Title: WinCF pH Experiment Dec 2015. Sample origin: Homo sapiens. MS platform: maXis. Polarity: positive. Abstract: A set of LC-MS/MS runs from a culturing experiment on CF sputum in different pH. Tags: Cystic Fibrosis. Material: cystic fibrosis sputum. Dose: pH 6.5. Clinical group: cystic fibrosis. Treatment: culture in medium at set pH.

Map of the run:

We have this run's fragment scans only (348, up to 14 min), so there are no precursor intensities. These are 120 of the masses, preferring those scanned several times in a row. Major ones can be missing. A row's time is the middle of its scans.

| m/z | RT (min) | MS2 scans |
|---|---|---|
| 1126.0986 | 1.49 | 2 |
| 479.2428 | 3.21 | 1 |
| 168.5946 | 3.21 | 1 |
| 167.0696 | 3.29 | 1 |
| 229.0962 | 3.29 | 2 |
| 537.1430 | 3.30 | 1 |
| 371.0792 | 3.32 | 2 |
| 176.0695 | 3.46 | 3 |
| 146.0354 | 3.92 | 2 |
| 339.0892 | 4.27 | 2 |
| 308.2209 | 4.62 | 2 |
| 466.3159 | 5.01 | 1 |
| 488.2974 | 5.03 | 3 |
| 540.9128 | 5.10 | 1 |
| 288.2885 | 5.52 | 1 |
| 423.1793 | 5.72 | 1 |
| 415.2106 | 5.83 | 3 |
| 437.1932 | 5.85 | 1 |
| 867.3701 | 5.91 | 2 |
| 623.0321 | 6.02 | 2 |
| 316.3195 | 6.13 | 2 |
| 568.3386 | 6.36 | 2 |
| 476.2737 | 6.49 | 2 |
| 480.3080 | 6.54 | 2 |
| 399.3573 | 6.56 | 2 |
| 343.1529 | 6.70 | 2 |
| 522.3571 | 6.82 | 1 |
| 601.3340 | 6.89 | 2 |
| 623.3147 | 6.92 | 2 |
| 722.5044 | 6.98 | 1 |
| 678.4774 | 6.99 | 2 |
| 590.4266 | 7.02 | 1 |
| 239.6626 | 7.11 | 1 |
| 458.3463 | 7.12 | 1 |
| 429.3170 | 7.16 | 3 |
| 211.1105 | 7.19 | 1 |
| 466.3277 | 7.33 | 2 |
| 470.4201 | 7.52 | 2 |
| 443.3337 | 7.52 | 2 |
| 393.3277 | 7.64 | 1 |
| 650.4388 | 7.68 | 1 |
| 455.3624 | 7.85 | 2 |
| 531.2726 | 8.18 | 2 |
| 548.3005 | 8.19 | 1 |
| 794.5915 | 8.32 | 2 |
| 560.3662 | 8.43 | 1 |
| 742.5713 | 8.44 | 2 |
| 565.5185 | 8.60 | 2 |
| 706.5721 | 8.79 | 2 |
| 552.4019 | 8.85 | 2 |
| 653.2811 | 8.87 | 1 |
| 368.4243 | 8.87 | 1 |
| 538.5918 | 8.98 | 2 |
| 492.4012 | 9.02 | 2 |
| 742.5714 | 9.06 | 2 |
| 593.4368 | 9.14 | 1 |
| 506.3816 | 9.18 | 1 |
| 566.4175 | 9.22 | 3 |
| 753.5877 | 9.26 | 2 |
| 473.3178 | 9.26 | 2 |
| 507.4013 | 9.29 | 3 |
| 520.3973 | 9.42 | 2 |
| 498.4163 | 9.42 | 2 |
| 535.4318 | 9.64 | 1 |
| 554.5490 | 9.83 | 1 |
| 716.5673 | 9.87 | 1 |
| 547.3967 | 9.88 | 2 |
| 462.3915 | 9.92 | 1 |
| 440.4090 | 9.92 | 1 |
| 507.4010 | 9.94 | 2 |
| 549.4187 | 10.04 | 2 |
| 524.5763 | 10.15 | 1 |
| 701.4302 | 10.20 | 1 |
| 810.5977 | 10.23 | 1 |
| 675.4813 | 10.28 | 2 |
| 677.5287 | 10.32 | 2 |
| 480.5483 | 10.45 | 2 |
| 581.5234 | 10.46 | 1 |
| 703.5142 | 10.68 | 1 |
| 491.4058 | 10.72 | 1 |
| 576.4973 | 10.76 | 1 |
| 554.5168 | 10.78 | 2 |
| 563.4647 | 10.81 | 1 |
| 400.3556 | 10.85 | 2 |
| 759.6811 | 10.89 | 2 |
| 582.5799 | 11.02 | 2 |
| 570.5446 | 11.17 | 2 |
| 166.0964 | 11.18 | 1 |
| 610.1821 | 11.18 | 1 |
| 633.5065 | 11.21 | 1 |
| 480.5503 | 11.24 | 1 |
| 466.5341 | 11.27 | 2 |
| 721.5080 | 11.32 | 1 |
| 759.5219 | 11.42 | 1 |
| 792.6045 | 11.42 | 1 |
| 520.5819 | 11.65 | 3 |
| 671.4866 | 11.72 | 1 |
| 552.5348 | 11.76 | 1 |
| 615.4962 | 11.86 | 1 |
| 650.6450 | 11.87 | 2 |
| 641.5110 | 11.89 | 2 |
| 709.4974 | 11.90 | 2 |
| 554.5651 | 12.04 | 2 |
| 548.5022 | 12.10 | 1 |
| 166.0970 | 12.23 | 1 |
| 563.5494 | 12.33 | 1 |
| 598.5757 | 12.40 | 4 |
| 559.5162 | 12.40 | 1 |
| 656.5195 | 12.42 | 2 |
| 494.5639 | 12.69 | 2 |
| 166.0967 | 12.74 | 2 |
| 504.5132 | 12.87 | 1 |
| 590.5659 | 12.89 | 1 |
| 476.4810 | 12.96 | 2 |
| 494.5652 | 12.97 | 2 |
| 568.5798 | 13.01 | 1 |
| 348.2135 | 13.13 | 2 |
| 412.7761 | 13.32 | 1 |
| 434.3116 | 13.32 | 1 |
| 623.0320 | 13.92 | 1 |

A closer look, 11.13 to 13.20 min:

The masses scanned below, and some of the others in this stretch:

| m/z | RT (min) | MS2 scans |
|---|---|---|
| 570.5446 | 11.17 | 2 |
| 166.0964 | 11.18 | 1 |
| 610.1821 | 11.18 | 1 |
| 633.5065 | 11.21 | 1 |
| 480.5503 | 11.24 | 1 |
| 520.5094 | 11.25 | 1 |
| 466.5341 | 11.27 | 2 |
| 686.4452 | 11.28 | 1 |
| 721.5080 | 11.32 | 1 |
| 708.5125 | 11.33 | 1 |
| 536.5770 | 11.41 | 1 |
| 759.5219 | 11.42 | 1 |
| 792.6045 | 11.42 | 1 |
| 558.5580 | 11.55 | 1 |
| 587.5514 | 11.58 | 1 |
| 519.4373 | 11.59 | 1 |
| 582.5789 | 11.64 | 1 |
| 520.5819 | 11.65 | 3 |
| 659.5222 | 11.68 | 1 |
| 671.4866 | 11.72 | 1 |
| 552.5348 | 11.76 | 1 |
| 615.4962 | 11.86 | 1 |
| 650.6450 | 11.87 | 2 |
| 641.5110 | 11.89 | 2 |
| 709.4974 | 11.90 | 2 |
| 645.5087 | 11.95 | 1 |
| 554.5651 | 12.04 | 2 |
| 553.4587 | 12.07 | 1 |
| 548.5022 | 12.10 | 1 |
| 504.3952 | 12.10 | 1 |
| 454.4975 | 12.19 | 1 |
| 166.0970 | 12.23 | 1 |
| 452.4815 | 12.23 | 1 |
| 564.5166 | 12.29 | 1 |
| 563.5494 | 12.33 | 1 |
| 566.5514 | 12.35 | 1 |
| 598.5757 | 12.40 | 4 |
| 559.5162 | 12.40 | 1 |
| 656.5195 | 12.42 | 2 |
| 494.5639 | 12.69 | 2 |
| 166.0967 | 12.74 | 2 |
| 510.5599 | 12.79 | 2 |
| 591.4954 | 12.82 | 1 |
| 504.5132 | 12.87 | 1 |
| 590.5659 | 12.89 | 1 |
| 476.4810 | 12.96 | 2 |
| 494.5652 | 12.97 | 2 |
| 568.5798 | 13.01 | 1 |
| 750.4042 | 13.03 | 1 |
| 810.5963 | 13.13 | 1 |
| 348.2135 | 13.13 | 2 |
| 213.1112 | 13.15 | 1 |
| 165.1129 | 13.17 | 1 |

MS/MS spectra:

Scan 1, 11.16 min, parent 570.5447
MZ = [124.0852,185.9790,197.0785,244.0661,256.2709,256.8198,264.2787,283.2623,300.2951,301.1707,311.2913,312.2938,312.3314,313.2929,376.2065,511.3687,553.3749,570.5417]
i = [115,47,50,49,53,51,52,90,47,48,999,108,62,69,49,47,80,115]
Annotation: Tentative formulas, best first: C35H72NO4+ 0.09. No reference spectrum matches.

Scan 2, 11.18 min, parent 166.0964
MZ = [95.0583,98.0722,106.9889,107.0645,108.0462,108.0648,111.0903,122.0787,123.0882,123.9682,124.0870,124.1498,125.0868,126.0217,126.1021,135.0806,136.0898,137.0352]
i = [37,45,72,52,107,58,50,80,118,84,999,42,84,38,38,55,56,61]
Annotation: Best ion formula, uncertain: C8H12N3O+.
Assigned peaks: m/z 124.0870 C6H10N3+ loss of C2H2O; m/z 111.0903 C6H11N2+ loss of C2HNO

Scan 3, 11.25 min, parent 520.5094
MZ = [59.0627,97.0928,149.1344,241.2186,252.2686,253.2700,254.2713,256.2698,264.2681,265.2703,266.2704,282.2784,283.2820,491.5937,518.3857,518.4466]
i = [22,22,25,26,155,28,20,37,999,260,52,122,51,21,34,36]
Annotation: Best ion formula, uncertain: C34H66NO2+. A better scan would help confirm this.
Assigned peaks: m/z 282.2784 C18H36NO+; m/z 264.2681 C18H34N+; m/z 252.2686 C17H34N+

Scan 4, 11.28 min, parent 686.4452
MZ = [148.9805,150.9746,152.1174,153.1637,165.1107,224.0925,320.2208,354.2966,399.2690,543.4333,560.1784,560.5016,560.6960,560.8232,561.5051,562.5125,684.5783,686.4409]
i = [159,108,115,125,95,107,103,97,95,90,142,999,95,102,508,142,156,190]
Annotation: By mass alone: 153.1637 C11H21+. No confident formula. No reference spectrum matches.

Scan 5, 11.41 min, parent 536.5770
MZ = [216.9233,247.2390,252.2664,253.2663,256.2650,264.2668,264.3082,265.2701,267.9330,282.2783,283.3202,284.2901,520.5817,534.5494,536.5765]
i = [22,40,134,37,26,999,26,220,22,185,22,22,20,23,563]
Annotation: Tentative formulas, best first: C36H74NO+ 0.32. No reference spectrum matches.

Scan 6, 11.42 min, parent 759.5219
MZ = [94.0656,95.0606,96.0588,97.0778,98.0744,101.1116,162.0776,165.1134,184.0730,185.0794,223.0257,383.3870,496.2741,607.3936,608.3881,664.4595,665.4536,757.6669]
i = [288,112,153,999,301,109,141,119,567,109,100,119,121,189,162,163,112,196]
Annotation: Best ion formula, uncertain: C40H76N2O9P+.

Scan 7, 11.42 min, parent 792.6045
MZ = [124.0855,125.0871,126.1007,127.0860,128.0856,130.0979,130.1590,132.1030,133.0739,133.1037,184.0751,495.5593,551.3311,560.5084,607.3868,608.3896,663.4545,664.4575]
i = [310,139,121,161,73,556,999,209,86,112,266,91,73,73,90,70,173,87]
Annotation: By mass alone: 130.1590 C8H20N+. No confident formula. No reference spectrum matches.

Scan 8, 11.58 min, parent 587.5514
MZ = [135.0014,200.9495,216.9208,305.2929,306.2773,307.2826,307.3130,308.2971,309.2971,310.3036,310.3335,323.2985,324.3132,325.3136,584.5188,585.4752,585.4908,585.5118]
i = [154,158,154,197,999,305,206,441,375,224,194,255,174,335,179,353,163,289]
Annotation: Best ion formula, uncertain: C38H71N2O2+. A better scan would help confirm this. Some main peaks are unassigned, so the spectrum may be mixed.

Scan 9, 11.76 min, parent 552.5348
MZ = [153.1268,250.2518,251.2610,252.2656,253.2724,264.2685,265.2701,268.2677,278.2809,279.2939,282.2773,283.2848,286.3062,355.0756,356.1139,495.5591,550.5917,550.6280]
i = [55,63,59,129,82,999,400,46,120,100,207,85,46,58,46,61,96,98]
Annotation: ceramide; Cer 18:1;O2/17:0; C35H69NO3; [M+H]+.
Assigned peaks: m/z 282.2773 C18H36NO+; m/z 264.2685 C18H34N+; m/z 250.2518 C17H32N+; m/z 153.1268 C10H17O+

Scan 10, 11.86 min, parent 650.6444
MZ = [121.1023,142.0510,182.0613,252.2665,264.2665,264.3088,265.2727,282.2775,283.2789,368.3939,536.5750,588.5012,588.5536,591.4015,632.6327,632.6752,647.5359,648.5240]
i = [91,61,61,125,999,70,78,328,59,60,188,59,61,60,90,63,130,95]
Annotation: Level 3: Cer 18:1;O2/24:0 | C42H83NO3 | [M+H]+.
Assigned peaks: m/z 632.6327 C42H82NO2+ loss of H2O; m/z 536.5750 C36H74NO+ loss of C6H10O2; m/z 282.2775 C18H36NO+; m/z 264.2665 C18H34N+; m/z 252.2665 C17H34N+

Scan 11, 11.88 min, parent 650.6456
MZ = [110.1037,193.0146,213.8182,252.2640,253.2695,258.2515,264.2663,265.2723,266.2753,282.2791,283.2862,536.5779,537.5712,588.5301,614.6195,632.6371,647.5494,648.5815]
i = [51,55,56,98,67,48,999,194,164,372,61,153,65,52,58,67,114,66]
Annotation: Tentatively the lipid Cer 42:1;O2 (C42H83NO3, [M+H]+). A better scan would help confirm this.
Assigned peaks: m/z 614.6195 C42H80NO+ loss of 2 H2O; m/z 536.5779 C36H74NO+ loss of C6H10O2; m/z 282.2791 C18H36NO+; m/z 264.2663 C18H34N+

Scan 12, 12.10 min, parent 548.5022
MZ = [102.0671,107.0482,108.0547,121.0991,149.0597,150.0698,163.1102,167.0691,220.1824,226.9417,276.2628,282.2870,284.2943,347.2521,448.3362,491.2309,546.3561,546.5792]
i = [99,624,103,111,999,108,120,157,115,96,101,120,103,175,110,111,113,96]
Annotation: Tentative formulas, best first: C35H66NO3+ 0.62. Top candidate: [M+H]+ of C35H65NO3. Under C35H66NO3+: peaks explained: 284.2943 C18H38NO+, 167.0691 C9H11O3+, 163.1102 C11H15O+, 149.0597 C9H9O2+, 107.0482 C7H7O+. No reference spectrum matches.

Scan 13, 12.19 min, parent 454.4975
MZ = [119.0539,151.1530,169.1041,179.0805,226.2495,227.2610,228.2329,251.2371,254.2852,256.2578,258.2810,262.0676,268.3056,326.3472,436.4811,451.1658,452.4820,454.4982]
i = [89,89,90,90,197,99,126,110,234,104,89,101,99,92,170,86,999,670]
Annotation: Best ion formula, uncertain: C30H64NO+. A better scan would help confirm this.

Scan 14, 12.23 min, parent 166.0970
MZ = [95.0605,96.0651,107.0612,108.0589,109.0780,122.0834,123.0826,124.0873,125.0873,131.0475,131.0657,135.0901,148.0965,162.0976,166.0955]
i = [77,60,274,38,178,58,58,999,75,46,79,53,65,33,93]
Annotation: Best ion formula, uncertain: C8H12N3O+. This spectrum alone may not be enough to confirm it.
Assigned peaks: m/z 166.0955 C8H12N3O+ precursor; m/z 124.0873 C6H10N3+ loss of C2H2O; m/z 95.0605 C5H7N2+ loss of C3H5NO
Possible structures for C8H11N3O [M+H]+ (probability): 0.12 N-(4,6-dimethylpyrimidin-2-yl)acetamide, CC(=O)Nc1nc(C)cc(C)n1; 0.88 other

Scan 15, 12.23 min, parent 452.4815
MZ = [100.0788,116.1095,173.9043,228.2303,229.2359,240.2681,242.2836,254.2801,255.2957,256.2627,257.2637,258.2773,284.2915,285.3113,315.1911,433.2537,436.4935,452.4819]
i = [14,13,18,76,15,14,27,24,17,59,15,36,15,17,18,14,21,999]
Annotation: Tentative formulas, best first: C30H62NO+ 0.41. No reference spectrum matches.

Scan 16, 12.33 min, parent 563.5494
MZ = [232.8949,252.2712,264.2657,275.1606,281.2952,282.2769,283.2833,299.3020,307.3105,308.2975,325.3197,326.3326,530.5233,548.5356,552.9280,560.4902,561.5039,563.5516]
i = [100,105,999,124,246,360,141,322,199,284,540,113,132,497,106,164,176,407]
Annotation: Tentative formulas, best first: C36H71N2O2+ 0.27. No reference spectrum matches.

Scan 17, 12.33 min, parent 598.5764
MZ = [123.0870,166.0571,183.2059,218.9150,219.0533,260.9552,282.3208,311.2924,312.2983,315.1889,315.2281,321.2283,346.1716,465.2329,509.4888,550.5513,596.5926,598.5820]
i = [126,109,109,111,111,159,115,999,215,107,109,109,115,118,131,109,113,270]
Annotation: Tentative formulas, best first: C37H76NO4+ 0.30. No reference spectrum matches.

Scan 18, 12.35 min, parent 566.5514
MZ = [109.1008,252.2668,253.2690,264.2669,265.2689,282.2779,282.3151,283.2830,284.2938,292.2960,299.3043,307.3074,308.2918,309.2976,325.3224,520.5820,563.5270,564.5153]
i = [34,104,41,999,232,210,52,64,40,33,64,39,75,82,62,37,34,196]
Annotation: Tentatively the lipid Cer 36:1;O2 (C36H71NO3, [M+H]+). A better scan would help confirm this.
Assigned peaks: m/z 308.2918 C20H38NO+; m/z 284.2938 C18H38NO+; m/z 282.3151 C19H40N+; m/z 282.2779 C18H36NO+; m/z 264.2669 C18H34N+; m/z 252.2668 C17H34N+

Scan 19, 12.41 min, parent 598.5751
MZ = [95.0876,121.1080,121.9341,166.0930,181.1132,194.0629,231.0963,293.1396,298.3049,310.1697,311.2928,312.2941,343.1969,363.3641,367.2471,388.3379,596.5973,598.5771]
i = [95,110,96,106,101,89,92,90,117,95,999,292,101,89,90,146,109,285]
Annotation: Tentative formulas, best first: C37H76NO4+ 0.12. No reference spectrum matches.

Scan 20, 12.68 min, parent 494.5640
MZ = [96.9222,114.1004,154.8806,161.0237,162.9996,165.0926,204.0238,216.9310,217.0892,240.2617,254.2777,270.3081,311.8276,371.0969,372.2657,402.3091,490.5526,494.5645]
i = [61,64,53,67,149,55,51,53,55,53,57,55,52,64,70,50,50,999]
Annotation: Best ion formula, uncertain: C34H72N+.

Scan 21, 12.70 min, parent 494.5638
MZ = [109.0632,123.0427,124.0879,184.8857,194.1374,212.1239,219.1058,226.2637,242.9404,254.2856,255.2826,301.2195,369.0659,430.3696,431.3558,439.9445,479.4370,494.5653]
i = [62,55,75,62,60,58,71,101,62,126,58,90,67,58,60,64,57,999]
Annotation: Best ion formula, uncertain: C34H72N+.

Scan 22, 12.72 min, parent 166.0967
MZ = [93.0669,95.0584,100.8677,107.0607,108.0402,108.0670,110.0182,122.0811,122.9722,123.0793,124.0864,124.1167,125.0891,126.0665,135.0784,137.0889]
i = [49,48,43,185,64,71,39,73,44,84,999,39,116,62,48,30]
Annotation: Ion C8H12N3O+, likely [M+H]+ of C8H11N3O; structure open.
Assigned peaks: m/z 126.0665 C5H8N3O+ loss of C3H4; m/z 124.0864 C6H10N3+ loss of C2H2O; m/z 107.0607 C6H7N2+ loss of C2H5NO
Possible structures for C8H11N3O [M+H]+ (probability): 0.15 N-(4,6-dimethylpyrimidin-2-yl)acetamide, CC(=O)Nc1nc(C)cc(C)n1; 0.85 other

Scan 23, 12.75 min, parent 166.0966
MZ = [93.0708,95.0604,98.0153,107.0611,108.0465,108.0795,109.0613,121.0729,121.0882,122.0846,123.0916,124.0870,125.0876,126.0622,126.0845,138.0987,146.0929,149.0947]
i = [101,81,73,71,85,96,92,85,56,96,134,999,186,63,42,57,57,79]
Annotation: Ion C8H12N3O+, likely [M+H]+ of C8H11N3O; structure open.
Assigned peaks: m/z 124.0870 C6H10N3+ loss of C2H2O; m/z 123.0916 C7H11N2+ loss of HNCO; m/z 108.0795 C7H10N+ loss of CH2N2O; m/z 95.0604 C5H7N2+ loss of C3H5NO
Possible structures for C8H11N3O [M+H]+ (probability): 0.06 CC(=O)Nc1cc(C)cc(N)n1 (in silico); 0.05 CC(=O)Nc1ccc(C)c(N)n1 (in silico); 0.04 CC(=O)Nc1nc(N)ccc1C (in silico); 0.85 other

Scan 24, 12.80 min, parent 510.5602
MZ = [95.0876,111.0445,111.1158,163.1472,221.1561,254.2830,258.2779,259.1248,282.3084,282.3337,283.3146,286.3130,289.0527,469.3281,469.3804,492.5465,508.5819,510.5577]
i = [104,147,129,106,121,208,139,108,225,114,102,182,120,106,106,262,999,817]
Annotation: By mass alone: 163.1472 C12H19+, 111.1158 C8H15+, 111.0445 C6H7O2+. No confident formula. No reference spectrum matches.

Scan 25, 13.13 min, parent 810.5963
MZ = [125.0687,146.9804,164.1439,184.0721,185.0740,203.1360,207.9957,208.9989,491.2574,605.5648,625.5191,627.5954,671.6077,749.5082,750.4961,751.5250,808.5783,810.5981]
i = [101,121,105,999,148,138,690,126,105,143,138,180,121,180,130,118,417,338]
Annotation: Ion C46H85NO8P+, likely [M+H]+ of C46H84NO8P; structure open.

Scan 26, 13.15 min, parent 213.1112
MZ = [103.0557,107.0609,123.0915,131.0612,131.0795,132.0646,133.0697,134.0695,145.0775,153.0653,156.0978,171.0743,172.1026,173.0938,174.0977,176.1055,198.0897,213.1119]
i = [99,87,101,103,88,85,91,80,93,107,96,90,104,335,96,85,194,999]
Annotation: [M+H]+ of C12H12N4, probably Cc1cc2ncccc2c2nc(N)n(C)c12.

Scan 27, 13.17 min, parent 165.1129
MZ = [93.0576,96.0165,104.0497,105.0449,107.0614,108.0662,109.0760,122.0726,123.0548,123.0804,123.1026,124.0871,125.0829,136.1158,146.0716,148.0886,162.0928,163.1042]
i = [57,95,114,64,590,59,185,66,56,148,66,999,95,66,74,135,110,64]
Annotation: The ion is C8H13N4+.
Assigned peaks: m/z 124.0871 C6H10N3+ loss of C2H3N; m/z 109.0760 C6H9N2+ loss of C2H4N2; m/z 105.0449 C6H5N2+ loss of C2H8N2; m/z 104.0497 C7H6N+ loss of CH7N3

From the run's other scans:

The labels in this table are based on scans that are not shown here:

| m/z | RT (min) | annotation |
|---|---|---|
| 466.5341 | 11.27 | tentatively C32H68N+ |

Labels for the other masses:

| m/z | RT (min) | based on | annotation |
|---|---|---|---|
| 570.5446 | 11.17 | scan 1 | no label |
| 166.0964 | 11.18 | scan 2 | tentatively C8H12N3O+ |
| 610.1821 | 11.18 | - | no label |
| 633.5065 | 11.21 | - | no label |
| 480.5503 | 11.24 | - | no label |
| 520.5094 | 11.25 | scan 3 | tentatively C34H66NO2+ |
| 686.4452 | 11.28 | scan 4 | no label |
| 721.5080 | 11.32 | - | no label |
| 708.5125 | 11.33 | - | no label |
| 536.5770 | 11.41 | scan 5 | no label |
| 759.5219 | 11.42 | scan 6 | tentatively C40H76N2O9P+ |
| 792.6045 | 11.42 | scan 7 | no label |
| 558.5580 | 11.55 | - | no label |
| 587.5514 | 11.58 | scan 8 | tentatively C38H71N2O2+ (the spectrum may be mixed) |
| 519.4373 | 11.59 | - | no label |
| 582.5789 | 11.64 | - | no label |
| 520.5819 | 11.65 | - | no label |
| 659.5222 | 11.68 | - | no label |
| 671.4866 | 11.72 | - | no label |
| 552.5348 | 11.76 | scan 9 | Cer 18:1;O2/17:0, C35H69NO3 [M+H]+ |
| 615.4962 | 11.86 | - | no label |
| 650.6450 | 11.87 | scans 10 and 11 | Cer 18:1;O2/24:0, C42H83NO3 [M+H]+ |
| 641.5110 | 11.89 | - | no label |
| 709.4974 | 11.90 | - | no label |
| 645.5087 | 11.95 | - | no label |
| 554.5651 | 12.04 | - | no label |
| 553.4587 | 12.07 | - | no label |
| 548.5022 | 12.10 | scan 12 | no label |
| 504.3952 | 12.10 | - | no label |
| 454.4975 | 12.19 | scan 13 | tentatively C30H64NO+ |
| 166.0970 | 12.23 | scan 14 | tentatively C8H12N3O+ |
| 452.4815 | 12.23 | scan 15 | no label |
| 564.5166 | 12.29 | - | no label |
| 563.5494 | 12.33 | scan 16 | no label |
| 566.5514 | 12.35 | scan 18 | tentatively Cer 36:1;O2, C36H71NO3 [M+H]+ |
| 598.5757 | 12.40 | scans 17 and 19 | no label |
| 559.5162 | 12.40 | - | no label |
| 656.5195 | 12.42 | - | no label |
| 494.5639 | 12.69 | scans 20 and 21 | tentatively C34H72N+ |
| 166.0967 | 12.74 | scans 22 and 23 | probably C8H11N3O [M+H]+ |
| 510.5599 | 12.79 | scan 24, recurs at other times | no label (perhaps background, or a peak's tail) |
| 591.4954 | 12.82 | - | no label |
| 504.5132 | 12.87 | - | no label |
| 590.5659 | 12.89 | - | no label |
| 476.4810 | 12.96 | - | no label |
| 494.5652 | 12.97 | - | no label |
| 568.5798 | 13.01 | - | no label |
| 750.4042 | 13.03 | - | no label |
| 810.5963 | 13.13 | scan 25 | probably C46H84NO8P [M+H]+ |
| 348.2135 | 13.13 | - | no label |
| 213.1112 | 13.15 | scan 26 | likely Cc1cc2ncccc2c2nc(N)n(C)c12, C12H12N4 [M+H]+ |
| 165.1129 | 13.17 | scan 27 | C8H13N4+ |